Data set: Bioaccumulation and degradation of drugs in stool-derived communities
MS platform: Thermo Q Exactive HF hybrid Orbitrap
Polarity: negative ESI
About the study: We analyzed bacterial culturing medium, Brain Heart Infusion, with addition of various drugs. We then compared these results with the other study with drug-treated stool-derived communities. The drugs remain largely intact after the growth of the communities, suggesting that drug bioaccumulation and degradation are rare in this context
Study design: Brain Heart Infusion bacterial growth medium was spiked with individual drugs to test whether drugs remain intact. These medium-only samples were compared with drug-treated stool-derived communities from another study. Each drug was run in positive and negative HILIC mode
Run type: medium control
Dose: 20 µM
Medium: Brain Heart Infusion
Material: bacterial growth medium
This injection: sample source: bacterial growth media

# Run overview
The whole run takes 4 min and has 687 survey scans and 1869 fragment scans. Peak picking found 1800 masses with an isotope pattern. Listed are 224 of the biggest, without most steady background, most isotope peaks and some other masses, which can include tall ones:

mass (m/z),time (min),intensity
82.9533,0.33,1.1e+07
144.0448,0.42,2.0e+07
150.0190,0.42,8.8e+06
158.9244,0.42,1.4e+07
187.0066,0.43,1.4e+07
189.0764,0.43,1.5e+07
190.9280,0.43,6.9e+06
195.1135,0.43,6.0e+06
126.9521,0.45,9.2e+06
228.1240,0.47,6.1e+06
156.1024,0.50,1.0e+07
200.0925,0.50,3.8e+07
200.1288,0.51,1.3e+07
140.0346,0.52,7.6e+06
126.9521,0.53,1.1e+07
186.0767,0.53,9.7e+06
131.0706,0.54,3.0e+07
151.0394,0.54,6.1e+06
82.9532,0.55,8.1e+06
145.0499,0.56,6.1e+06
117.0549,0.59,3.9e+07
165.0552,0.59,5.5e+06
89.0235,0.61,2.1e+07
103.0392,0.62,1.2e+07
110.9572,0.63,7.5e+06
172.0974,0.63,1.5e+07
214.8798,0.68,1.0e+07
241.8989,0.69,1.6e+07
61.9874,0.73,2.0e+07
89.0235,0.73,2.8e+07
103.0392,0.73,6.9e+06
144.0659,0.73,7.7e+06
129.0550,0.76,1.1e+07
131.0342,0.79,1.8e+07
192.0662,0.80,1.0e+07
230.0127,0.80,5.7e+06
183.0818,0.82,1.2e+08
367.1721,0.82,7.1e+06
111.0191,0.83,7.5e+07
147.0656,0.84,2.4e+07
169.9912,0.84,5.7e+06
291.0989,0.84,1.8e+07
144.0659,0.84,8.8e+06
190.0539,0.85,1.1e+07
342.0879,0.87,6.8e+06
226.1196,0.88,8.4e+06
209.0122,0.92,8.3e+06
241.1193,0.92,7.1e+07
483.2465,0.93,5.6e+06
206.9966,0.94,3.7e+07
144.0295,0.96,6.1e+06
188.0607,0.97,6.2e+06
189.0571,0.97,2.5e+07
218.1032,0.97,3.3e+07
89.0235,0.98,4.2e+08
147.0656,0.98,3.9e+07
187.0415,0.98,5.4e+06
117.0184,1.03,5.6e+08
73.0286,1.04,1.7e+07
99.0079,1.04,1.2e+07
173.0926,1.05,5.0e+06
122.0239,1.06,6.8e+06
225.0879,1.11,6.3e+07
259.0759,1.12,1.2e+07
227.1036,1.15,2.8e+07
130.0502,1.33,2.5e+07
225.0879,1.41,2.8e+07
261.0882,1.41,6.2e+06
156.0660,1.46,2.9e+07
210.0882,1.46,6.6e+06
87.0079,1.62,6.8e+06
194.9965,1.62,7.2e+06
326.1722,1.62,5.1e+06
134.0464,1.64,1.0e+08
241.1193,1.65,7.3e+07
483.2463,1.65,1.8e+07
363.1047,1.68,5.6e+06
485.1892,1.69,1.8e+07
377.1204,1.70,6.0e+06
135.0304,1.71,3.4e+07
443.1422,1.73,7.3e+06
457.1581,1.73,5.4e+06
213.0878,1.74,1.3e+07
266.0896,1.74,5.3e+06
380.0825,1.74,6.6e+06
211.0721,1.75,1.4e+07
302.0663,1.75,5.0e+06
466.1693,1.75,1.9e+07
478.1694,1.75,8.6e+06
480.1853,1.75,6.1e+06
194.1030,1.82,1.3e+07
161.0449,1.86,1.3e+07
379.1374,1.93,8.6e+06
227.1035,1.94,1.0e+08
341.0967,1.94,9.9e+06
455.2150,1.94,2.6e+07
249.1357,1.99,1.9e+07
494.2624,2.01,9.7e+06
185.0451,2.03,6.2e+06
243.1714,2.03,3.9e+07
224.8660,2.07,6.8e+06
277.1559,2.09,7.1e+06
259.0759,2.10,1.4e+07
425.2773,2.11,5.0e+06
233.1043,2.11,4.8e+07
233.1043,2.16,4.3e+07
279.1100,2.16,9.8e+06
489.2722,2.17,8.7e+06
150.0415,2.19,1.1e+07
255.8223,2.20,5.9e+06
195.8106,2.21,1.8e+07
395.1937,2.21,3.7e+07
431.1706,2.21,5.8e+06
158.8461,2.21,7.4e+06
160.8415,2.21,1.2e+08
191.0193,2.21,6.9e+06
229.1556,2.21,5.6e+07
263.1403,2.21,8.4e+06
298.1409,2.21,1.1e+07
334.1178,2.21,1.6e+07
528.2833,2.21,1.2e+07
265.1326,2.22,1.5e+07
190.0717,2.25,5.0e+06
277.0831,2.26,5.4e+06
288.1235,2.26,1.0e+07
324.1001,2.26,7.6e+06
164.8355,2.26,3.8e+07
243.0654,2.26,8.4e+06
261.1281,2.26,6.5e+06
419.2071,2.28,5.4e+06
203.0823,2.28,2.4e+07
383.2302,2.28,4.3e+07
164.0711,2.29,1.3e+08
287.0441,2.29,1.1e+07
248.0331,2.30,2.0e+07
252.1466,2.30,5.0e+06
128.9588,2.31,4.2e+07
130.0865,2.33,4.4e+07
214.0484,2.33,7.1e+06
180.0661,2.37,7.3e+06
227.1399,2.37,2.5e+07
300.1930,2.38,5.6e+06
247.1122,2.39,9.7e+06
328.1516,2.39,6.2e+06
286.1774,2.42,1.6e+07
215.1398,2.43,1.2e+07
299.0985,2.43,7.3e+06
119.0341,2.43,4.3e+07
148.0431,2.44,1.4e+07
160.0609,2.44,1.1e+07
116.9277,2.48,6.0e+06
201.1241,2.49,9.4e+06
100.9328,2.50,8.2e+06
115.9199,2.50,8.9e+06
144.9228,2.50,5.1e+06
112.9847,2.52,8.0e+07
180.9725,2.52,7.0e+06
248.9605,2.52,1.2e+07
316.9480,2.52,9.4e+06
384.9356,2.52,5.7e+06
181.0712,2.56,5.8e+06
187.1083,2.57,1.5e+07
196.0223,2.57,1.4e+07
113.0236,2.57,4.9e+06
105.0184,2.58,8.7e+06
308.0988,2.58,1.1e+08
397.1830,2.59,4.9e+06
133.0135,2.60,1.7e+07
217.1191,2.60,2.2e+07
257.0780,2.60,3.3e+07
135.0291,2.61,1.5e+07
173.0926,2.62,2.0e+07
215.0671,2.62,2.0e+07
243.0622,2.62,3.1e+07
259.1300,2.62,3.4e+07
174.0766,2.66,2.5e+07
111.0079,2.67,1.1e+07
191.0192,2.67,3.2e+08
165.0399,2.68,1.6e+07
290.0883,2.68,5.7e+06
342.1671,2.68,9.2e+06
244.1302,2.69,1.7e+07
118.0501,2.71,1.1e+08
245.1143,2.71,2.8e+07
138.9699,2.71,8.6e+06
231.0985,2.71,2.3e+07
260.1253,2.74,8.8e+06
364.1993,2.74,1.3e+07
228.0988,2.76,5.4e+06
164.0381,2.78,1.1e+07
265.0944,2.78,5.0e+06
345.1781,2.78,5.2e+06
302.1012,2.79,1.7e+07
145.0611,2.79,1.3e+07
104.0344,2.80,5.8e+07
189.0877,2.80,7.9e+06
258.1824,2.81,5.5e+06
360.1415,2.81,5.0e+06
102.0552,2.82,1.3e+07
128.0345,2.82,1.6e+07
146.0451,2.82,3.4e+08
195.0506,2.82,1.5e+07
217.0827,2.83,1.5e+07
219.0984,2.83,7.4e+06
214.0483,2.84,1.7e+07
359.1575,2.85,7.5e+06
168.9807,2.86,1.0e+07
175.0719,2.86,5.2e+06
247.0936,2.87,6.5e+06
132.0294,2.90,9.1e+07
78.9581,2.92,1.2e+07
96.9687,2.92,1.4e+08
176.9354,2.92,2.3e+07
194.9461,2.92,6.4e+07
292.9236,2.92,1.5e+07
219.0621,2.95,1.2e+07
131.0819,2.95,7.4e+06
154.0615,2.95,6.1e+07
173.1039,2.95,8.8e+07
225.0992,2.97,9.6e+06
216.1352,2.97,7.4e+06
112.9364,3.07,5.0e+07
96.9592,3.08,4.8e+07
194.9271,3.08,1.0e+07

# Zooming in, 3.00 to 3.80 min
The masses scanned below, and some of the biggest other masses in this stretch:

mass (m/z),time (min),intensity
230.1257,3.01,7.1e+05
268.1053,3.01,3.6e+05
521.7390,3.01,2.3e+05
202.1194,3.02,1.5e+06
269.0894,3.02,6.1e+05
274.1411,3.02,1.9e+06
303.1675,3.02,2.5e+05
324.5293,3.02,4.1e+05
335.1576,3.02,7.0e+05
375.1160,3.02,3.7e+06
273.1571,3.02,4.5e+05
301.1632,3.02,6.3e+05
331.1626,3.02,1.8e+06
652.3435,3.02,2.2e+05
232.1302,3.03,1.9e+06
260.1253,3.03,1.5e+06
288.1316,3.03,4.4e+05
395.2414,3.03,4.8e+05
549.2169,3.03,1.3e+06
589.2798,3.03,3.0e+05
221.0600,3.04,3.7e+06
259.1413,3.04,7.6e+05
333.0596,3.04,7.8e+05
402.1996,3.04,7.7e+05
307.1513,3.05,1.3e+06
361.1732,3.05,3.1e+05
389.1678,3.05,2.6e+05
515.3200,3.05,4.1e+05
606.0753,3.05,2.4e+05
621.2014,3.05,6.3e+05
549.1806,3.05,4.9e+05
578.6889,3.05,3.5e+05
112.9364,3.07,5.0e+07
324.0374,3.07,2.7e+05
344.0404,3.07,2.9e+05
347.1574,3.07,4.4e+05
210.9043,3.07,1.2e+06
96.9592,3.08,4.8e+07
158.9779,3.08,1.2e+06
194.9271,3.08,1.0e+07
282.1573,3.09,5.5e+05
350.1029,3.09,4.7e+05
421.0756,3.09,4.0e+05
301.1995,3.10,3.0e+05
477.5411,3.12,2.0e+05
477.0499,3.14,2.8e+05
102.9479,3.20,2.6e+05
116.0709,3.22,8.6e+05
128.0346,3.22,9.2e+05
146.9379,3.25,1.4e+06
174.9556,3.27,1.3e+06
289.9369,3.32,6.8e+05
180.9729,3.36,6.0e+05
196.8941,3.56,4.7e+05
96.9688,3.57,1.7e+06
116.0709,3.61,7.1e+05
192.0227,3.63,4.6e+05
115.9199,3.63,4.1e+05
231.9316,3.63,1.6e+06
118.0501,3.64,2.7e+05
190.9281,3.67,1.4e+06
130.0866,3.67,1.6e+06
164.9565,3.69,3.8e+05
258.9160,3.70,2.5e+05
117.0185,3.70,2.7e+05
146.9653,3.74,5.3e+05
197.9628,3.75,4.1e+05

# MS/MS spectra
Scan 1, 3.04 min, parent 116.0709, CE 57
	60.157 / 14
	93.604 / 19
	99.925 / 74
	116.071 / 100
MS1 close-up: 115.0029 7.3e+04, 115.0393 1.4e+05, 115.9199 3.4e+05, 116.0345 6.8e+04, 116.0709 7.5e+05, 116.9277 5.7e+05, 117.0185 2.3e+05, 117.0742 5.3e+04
Ion formula probably C5H10NO2-. This scan alone may not settle the call.

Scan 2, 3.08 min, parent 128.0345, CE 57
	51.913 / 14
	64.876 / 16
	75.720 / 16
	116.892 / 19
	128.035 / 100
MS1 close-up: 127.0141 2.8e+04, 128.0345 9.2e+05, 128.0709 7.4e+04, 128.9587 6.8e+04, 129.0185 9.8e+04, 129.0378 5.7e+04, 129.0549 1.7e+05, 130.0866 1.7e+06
Ion formula probably C5H6NO3-. This scan alone may not settle the call.

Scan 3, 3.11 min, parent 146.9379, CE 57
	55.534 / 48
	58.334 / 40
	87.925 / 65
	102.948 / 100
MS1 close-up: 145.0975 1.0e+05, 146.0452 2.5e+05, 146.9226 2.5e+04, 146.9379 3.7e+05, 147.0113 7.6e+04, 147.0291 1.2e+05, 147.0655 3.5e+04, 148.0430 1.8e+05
Reads as iron adduct ion (FeC2H3O4-). Estimated probability 0.96.

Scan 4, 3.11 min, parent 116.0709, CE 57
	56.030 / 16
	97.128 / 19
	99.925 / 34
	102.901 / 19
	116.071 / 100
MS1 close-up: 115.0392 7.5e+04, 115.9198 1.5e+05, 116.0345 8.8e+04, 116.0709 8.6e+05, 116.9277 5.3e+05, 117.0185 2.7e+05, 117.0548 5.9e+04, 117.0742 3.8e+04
Ion formula probably C5H10NO2-.

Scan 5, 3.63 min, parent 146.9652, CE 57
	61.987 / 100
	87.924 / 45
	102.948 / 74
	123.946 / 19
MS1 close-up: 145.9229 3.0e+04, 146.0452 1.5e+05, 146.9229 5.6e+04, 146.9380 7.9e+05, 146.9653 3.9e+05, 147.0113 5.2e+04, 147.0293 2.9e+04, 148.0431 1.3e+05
Likely inorganic or metal-containing ion. Estimated probability 0.80. The spectrum may be mixed.

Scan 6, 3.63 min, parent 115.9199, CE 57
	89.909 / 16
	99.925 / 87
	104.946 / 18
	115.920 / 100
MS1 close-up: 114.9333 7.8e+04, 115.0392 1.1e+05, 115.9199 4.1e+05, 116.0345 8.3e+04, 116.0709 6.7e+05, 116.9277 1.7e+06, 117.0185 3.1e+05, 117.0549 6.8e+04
Likely inorganic or metal-containing ion. This scan alone may not settle the call. Estimated probability 0.78. The spectrum may be mixed.

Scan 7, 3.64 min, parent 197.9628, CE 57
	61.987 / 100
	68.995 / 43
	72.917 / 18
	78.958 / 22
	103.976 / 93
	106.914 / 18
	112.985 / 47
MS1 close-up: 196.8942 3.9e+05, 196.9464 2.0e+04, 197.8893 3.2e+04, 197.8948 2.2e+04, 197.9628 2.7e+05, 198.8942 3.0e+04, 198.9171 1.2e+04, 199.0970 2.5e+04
Reads as salt cluster ion (C2NO5F3Na-). Estimated probability 0.97.

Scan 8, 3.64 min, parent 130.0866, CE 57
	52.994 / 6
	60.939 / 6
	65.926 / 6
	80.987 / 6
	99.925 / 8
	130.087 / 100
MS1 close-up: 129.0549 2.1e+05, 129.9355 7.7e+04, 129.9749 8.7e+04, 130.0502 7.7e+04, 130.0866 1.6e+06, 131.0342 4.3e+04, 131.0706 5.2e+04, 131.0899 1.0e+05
Ion formula probably C6H12NO2-.

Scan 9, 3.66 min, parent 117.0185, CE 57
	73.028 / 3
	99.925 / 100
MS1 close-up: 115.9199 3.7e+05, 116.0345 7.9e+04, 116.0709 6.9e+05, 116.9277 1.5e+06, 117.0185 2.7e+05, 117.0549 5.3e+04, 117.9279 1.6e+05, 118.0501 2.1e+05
Ion formula C4H5O4-; adduct and structure open. The spectrum may be mixed.

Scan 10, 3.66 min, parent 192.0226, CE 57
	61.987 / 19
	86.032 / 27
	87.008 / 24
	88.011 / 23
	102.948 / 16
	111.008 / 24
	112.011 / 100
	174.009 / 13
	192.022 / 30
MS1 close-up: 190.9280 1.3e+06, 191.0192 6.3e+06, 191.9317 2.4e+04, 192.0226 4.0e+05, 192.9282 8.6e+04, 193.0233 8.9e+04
Ion formula probably C6H7O7-. The selected precursor is its M+1 isotope peak.

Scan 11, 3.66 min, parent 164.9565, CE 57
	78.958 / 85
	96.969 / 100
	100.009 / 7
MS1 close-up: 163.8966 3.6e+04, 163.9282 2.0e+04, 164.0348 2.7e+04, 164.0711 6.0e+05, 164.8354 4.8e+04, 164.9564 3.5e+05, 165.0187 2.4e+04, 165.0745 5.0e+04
Ion formula probably C2H3ClNaO5-. Another ion of the same compound would help confirm this. Estimated probability 0.55.
Peak assignments: 96.969 = CH2ClO3- (CHNaO2 lost); 78.958 = CClO2- (CH3NaO3 lost)

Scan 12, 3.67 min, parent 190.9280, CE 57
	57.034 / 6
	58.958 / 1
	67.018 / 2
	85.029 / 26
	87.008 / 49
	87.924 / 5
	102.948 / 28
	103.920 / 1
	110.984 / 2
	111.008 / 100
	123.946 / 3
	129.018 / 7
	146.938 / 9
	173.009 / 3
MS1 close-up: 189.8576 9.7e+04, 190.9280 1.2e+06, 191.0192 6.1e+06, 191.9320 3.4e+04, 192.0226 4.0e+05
Likely inorganic or metal-containing ion. This scan alone may not settle the call. Estimated probability 0.78. The spectrum may be mixed.

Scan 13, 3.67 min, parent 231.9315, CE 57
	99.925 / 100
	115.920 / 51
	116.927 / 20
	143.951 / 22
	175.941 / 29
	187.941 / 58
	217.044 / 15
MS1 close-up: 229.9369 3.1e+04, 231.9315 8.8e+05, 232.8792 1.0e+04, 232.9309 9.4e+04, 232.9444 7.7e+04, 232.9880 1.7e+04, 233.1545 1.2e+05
Likely inorganic or metal-containing ion. Estimated probability 0.80.

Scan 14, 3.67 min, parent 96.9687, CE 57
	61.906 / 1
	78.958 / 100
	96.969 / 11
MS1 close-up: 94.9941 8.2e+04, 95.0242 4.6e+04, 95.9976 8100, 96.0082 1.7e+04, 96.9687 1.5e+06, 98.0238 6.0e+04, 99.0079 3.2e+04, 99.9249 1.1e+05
Ion formula probably CH2ClO3-. This scan alone may not settle the call. Estimated probability 0.79.
Peak assignments: 96.969 = precursor; 78.958 = CClO2- (H2O lost)

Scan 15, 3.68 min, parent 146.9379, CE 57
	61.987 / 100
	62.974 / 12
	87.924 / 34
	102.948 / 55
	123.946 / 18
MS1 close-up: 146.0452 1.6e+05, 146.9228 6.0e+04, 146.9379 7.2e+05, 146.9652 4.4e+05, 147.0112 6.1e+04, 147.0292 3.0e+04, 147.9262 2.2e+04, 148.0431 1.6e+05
Likely inorganic or metal-containing ion. Estimated probability 0.80.

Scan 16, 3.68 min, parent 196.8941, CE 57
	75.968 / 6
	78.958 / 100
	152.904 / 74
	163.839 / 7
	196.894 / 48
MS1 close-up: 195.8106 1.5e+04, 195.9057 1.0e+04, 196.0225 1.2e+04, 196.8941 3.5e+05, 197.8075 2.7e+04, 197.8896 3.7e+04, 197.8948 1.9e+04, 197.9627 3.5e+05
Likely inorganic or metal-containing ion. Estimated probability 0.65.

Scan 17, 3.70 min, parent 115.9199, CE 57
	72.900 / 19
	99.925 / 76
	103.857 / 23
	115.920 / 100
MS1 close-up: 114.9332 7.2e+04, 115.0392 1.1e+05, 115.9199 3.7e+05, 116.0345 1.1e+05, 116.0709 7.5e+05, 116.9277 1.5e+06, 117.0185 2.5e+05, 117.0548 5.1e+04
Likely inorganic or metal-containing ion. This scan alone may not settle the call. Estimated probability 0.78. The spectrum may be mixed.

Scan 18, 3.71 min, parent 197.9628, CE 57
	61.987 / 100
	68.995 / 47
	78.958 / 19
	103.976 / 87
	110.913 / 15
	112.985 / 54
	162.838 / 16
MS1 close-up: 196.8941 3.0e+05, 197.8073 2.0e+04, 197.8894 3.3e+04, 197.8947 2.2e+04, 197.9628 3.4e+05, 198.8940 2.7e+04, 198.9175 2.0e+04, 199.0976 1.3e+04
Reads as salt cluster ion (C2NO5F3Na-). Estimated probability 0.97.

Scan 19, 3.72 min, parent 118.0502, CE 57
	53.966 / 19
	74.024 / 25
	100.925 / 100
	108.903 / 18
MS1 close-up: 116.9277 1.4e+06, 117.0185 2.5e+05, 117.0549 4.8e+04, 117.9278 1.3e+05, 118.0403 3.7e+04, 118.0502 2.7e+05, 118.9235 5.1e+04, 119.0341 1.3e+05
Ion formula C4H8NO3-; adduct and structure open. This scan alone may not settle the call.

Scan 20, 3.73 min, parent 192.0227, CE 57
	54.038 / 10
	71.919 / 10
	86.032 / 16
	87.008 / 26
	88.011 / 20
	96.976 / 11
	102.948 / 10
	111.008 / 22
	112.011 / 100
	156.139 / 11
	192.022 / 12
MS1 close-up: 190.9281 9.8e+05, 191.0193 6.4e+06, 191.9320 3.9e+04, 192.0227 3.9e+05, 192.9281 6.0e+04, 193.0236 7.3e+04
Ion formula C6H7O7-; adduct and structure open. The selected precursor is its M+1 isotope peak.

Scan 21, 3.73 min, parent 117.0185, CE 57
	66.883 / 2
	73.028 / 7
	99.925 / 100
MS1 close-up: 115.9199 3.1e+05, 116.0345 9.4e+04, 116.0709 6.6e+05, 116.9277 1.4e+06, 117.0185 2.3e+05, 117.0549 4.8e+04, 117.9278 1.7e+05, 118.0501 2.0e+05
Ion formula probably C4H5O4-. The spectrum may be mixed.

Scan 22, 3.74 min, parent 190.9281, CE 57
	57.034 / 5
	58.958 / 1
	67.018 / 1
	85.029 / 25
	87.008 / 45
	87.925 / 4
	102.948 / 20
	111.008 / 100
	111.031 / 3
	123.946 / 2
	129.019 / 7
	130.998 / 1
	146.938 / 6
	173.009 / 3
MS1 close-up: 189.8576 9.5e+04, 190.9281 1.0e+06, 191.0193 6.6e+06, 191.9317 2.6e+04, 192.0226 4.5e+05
Likely inorganic or metal-containing ion. This scan alone may not settle the call. Estimated probability 0.78. The spectrum may be mixed.

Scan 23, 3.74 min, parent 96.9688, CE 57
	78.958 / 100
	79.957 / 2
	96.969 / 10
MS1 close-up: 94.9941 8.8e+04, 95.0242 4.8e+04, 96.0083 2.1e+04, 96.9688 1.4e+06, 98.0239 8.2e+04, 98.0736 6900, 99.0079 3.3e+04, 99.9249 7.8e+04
Ion formula probably CH2ClO3-. This scan alone may not settle the call. Estimated probability 0.79.
Peak assignments: 96.969 = precursor; 78.958 = CClO2- (H2O lost)

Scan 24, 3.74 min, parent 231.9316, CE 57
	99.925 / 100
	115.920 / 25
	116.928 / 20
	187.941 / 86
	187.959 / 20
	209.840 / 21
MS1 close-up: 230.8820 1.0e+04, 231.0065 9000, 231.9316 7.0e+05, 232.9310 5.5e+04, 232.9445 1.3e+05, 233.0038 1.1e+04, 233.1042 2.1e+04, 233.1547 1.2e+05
Likely inorganic or metal-containing ion. Estimated probability 0.80.

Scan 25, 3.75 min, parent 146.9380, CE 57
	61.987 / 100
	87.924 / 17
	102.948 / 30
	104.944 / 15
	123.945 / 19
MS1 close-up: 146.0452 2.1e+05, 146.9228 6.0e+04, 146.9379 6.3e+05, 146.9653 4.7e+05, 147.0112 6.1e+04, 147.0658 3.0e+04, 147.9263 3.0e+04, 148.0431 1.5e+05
Likely inorganic or metal-containing ion. Estimated probability 0.80. The spectrum may be mixed.

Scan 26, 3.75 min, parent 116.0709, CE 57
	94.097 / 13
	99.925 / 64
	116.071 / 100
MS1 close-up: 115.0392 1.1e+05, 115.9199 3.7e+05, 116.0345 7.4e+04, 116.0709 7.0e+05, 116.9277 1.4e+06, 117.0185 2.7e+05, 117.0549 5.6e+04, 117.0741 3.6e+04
Ion formula C5H10NO2-; adduct and structure open. This scan alone may not settle the call.

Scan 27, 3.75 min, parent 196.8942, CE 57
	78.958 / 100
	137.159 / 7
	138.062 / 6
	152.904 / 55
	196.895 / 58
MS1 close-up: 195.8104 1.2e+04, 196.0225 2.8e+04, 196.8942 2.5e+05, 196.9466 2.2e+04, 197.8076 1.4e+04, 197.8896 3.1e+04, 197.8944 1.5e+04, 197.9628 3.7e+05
Likely inorganic or metal-containing ion. Estimated probability 0.65.

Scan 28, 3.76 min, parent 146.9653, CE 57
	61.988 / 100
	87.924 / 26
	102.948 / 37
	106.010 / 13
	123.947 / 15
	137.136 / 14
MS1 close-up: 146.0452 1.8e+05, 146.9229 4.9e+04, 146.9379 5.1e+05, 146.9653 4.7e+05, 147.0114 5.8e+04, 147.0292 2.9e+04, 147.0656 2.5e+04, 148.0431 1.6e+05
Likely inorganic or metal-containing ion. This scan alone may not settle the call. Estimated probability 0.75. The spectrum may be mixed.

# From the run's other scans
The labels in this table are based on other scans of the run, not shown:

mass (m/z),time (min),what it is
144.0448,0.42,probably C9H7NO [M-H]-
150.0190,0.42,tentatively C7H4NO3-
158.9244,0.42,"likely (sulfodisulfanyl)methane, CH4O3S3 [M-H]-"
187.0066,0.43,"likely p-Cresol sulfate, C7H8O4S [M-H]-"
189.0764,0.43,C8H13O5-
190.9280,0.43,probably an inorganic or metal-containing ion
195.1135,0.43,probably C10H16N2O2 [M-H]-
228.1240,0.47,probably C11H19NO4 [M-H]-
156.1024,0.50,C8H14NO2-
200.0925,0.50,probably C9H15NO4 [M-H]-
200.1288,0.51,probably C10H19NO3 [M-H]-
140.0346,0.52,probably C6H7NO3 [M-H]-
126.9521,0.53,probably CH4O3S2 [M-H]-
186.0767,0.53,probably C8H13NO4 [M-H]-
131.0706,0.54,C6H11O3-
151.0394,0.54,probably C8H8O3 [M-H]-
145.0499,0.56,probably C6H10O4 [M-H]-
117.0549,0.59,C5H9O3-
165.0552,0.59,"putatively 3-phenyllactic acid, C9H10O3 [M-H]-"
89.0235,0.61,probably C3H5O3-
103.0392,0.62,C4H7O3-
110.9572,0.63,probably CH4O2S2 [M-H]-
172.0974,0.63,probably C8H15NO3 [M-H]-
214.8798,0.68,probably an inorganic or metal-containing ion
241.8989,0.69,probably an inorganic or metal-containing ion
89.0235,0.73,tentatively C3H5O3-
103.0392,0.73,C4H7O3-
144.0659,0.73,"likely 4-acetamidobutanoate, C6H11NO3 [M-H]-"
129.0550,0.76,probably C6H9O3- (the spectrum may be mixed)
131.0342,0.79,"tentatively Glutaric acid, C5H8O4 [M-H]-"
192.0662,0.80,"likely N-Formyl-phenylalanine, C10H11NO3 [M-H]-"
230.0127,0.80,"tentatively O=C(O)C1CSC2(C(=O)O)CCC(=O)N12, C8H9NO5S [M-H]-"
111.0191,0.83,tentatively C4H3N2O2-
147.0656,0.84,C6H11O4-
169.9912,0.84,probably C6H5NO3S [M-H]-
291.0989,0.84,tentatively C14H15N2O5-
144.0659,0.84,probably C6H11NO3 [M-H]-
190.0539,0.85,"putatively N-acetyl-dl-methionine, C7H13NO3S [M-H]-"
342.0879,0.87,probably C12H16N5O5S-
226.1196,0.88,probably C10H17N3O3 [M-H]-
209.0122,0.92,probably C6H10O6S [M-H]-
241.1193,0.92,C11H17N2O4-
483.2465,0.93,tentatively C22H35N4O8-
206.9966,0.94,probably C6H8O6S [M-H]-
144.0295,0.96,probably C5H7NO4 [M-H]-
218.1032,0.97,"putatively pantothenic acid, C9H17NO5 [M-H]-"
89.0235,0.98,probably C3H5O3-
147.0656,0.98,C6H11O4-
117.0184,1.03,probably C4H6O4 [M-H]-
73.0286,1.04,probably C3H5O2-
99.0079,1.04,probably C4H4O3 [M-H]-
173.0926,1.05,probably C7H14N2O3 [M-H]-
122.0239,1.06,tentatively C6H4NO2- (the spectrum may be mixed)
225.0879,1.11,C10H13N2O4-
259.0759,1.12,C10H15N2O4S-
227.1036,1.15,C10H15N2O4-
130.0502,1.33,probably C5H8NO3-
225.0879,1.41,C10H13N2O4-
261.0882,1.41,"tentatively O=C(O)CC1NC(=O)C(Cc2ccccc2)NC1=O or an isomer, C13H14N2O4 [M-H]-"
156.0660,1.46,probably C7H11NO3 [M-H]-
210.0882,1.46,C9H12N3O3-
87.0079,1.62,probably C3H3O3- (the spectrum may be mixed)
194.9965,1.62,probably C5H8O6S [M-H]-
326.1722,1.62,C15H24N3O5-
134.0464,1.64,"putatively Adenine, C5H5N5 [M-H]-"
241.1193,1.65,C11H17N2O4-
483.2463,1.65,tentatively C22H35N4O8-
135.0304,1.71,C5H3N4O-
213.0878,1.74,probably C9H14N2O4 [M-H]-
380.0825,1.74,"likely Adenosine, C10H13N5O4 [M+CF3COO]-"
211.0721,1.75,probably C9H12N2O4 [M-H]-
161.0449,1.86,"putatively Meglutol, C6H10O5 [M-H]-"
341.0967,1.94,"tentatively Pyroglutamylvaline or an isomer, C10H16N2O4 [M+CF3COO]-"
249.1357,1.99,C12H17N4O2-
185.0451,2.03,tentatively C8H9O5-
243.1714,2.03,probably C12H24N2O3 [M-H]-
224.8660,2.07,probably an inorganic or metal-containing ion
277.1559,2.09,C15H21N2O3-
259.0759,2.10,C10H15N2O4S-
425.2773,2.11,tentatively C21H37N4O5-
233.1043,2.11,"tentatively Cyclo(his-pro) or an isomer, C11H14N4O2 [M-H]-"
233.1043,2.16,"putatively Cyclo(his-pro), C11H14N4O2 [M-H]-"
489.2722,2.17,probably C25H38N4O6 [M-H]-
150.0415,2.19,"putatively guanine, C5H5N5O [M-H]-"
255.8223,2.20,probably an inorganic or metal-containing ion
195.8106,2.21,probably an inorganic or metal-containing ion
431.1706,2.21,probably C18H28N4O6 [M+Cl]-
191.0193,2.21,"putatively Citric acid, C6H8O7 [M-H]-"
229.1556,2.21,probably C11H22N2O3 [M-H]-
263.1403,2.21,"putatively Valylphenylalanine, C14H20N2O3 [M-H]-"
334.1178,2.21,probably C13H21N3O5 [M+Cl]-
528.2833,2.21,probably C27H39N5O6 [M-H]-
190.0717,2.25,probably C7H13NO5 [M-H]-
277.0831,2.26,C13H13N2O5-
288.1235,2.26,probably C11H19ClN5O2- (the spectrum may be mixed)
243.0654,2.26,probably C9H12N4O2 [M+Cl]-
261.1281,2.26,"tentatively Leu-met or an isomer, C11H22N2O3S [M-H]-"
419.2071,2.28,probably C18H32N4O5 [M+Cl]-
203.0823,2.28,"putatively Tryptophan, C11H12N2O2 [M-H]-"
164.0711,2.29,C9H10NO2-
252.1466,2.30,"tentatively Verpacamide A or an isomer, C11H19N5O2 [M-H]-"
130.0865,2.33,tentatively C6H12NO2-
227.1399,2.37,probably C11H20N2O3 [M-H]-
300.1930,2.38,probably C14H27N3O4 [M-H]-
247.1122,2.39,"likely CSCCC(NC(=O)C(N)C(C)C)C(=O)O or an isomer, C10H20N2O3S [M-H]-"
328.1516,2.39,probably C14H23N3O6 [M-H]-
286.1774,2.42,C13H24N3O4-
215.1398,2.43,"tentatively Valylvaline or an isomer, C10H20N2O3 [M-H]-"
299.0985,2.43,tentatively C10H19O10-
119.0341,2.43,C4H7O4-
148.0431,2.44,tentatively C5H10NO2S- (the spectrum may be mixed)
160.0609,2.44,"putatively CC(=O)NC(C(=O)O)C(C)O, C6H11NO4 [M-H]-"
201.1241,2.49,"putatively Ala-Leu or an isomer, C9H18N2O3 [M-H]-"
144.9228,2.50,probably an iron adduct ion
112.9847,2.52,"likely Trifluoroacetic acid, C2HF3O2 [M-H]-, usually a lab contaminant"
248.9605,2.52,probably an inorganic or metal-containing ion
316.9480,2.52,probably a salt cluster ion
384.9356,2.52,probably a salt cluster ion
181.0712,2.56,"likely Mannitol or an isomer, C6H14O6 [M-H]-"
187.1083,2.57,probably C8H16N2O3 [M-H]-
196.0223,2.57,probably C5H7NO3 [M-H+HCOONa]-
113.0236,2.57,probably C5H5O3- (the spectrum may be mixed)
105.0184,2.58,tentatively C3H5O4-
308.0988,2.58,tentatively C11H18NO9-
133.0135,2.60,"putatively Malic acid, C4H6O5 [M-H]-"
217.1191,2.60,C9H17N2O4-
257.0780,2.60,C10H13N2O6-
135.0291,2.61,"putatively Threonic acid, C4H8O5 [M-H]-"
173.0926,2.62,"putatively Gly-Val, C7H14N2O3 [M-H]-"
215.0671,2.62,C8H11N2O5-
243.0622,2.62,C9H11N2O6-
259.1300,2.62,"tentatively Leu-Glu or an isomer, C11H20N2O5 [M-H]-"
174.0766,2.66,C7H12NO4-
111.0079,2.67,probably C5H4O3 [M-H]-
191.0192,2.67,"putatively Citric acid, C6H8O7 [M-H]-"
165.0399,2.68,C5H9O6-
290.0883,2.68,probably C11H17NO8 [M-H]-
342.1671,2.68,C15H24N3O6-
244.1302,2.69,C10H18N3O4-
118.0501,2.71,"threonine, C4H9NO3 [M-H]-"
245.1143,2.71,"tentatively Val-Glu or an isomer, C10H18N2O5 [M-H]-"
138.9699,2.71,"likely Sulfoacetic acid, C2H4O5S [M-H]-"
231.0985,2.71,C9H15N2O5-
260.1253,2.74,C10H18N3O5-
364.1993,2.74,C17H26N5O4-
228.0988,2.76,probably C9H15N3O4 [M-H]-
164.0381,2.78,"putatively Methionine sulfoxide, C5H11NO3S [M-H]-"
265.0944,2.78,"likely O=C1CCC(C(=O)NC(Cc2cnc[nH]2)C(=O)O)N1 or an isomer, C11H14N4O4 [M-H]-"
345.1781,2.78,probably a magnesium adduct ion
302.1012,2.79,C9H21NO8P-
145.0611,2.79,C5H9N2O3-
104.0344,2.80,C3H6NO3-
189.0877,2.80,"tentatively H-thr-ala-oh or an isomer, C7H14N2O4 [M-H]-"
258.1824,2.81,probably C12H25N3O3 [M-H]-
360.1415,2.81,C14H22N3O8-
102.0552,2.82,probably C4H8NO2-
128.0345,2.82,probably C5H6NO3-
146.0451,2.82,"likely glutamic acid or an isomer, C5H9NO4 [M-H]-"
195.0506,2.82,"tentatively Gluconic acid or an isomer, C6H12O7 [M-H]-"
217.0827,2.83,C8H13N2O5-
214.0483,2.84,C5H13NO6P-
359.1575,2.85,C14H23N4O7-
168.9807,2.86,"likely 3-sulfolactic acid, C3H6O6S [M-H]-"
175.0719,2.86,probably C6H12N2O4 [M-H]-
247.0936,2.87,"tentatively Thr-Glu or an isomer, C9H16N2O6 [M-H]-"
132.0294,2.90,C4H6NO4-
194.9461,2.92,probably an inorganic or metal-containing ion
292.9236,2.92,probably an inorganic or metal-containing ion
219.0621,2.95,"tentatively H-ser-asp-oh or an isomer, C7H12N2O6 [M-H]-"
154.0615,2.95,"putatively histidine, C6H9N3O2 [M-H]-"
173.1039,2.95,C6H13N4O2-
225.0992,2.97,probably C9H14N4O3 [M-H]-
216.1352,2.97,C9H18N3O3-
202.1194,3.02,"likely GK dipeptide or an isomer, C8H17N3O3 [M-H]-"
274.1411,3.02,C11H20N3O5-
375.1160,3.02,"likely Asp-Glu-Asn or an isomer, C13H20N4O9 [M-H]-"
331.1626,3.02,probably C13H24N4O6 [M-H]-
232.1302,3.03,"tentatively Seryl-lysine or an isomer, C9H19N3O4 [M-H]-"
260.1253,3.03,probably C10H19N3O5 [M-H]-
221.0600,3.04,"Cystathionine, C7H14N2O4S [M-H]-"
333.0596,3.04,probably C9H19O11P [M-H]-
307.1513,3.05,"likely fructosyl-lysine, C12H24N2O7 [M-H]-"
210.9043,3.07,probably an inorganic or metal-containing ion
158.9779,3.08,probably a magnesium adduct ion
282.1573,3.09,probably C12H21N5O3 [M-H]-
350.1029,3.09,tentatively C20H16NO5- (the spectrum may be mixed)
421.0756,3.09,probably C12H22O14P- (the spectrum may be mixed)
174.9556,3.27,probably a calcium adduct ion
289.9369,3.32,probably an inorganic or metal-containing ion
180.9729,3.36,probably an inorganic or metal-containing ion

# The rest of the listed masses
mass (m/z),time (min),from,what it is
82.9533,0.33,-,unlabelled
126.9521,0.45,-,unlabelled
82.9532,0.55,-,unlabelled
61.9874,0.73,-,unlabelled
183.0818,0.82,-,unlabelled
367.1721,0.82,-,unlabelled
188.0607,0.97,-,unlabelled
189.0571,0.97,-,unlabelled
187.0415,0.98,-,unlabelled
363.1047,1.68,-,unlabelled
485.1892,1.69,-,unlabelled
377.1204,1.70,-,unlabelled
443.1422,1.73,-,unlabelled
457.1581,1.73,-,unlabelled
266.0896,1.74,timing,probably [M-H]- of the molecule that gives 380.0825 (likely Adenosine)
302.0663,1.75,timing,probably [M+Cl]- of the molecule that gives 380.0825 (likely Adenosine)
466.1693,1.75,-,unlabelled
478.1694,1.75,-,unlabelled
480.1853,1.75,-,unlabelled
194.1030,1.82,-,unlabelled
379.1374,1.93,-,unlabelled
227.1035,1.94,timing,probably [M-H]- of the molecule that gives 341.0967 (tentatively Pyroglutamylvaline or an isomer)
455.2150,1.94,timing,probably [2M-H]- of the molecule that gives 341.0967 (tentatively Pyroglutamylvaline or an isomer)
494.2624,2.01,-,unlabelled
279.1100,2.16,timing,probably [M+HCOO]- of the molecule that gives 233.1043 (putatively Cyclo(his-pro))
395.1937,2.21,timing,probably [M-H]- of the molecule that gives 431.1706 (C18H28N4O6)
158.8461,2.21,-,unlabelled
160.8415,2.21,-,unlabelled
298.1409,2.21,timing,probably [M-H]- of the molecule that gives 334.1178 (C13H21N3O5)
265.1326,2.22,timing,probably [M+Cl]- of the molecule that gives 229.1556 (C11H22N2O3)
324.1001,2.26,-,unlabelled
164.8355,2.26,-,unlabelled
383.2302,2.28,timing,probably [M-H]- of the molecule that gives 419.2071 (C18H32N4O5)
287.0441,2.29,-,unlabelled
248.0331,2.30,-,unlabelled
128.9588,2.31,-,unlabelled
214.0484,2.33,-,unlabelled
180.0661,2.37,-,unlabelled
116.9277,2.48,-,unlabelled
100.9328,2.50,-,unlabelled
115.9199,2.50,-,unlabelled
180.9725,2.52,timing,"probably [M-H+HCOONa]- of the molecule that gives 112.9847 (likely Trifluoroacetic acid), usually a lab contaminant"
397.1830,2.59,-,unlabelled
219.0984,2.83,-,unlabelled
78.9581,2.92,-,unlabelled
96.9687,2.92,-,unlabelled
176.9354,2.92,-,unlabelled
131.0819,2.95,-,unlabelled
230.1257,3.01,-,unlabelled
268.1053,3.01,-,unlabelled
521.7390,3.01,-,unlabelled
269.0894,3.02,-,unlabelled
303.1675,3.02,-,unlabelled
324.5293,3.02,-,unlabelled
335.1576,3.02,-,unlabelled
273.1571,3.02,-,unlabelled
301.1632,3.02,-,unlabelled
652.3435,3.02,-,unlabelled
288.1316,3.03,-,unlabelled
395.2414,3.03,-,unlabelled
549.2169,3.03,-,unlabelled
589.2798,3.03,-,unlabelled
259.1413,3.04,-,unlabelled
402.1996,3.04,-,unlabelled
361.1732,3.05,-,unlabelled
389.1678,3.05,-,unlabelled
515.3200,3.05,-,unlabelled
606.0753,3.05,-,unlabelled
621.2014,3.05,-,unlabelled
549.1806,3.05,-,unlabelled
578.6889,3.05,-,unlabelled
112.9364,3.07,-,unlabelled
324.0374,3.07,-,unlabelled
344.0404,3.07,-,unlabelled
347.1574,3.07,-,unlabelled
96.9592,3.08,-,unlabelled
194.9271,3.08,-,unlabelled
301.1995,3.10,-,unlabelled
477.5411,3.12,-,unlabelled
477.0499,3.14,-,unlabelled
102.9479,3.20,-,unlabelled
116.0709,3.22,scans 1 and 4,tentatively C5H10NO2-
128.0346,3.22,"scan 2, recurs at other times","tentatively C5H6NO3- (perhaps background, or a peak's tail)"
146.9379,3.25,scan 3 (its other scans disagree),probably an iron adduct ion
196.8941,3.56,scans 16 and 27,probably an inorganic or metal-containing ion
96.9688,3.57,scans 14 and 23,tentatively CH2ClO3-
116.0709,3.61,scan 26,probably C5H10NO2-
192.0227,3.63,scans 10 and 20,perhaps an isotope peak of C6H7O7-
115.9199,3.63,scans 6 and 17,probably an inorganic or metal-containing ion
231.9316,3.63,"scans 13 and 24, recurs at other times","probably an inorganic or metal-containing ion (perhaps background, or a peak's tail)"
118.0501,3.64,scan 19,probably C4H8NO3-
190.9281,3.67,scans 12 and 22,probably an inorganic or metal-containing ion
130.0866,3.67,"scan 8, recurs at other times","tentatively C6H12NO2- (perhaps background, or a peak's tail)"
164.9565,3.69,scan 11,tentatively C2H3ClNaO5-
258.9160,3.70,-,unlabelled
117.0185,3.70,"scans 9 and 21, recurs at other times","probably C4H5O4- (the spectrum may be mixed) (perhaps background, or a peak's tail)"
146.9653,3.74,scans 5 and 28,probably an inorganic or metal-containing ion
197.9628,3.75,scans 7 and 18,probably a salt cluster ion

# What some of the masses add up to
- At 1.74 min, 3 masses probably come from one molecule, likely Adenosine (C10H13N5O4): 380.0825 [M+CF3COO]-, 266.0896 [M-H]- and 302.0663 [M+Cl]-.
- At 1.94 min, 3 masses probably come from one molecule, tentatively Pyroglutamylvaline or an isomer (C10H16N2O4): 341.0967 [M+CF3COO]-, 227.1035 [M-H]- and 455.2150 [2M-H]-.
- At 2.16 min, 2 masses probably come from one molecule, putatively Cyclo(his-pro) (C11H14N4O2): 233.1043 [M-H]- and 279.1100 [M+HCOO]-.
- At 2.21 min, 2 masses probably come from one molecule, C18H28N4O6: 431.1706 [M+Cl]- and 395.1937 [M-H]-.
- At 2.21 min, 2 masses probably come from one molecule, C11H22N2O3: 229.1556 [M-H]- and 265.1326 [M+Cl]-.
- At 2.21 min, 2 masses probably come from one molecule, C13H21N3O5: 334.1178 [M+Cl]- and 298.1409 [M-H]-.
- At 2.28 min, 2 masses probably come from one molecule, C18H32N4O5: 419.2071 [M+Cl]- and 383.2302 [M-H]-.
- At 2.52 min, 2 masses probably come from one molecule, likely Trifluoroacetic acid (C2HF3O2), usually a lab contaminant: 112.9847 [M-H]- and 180.9725 [M-H+HCOONa]-.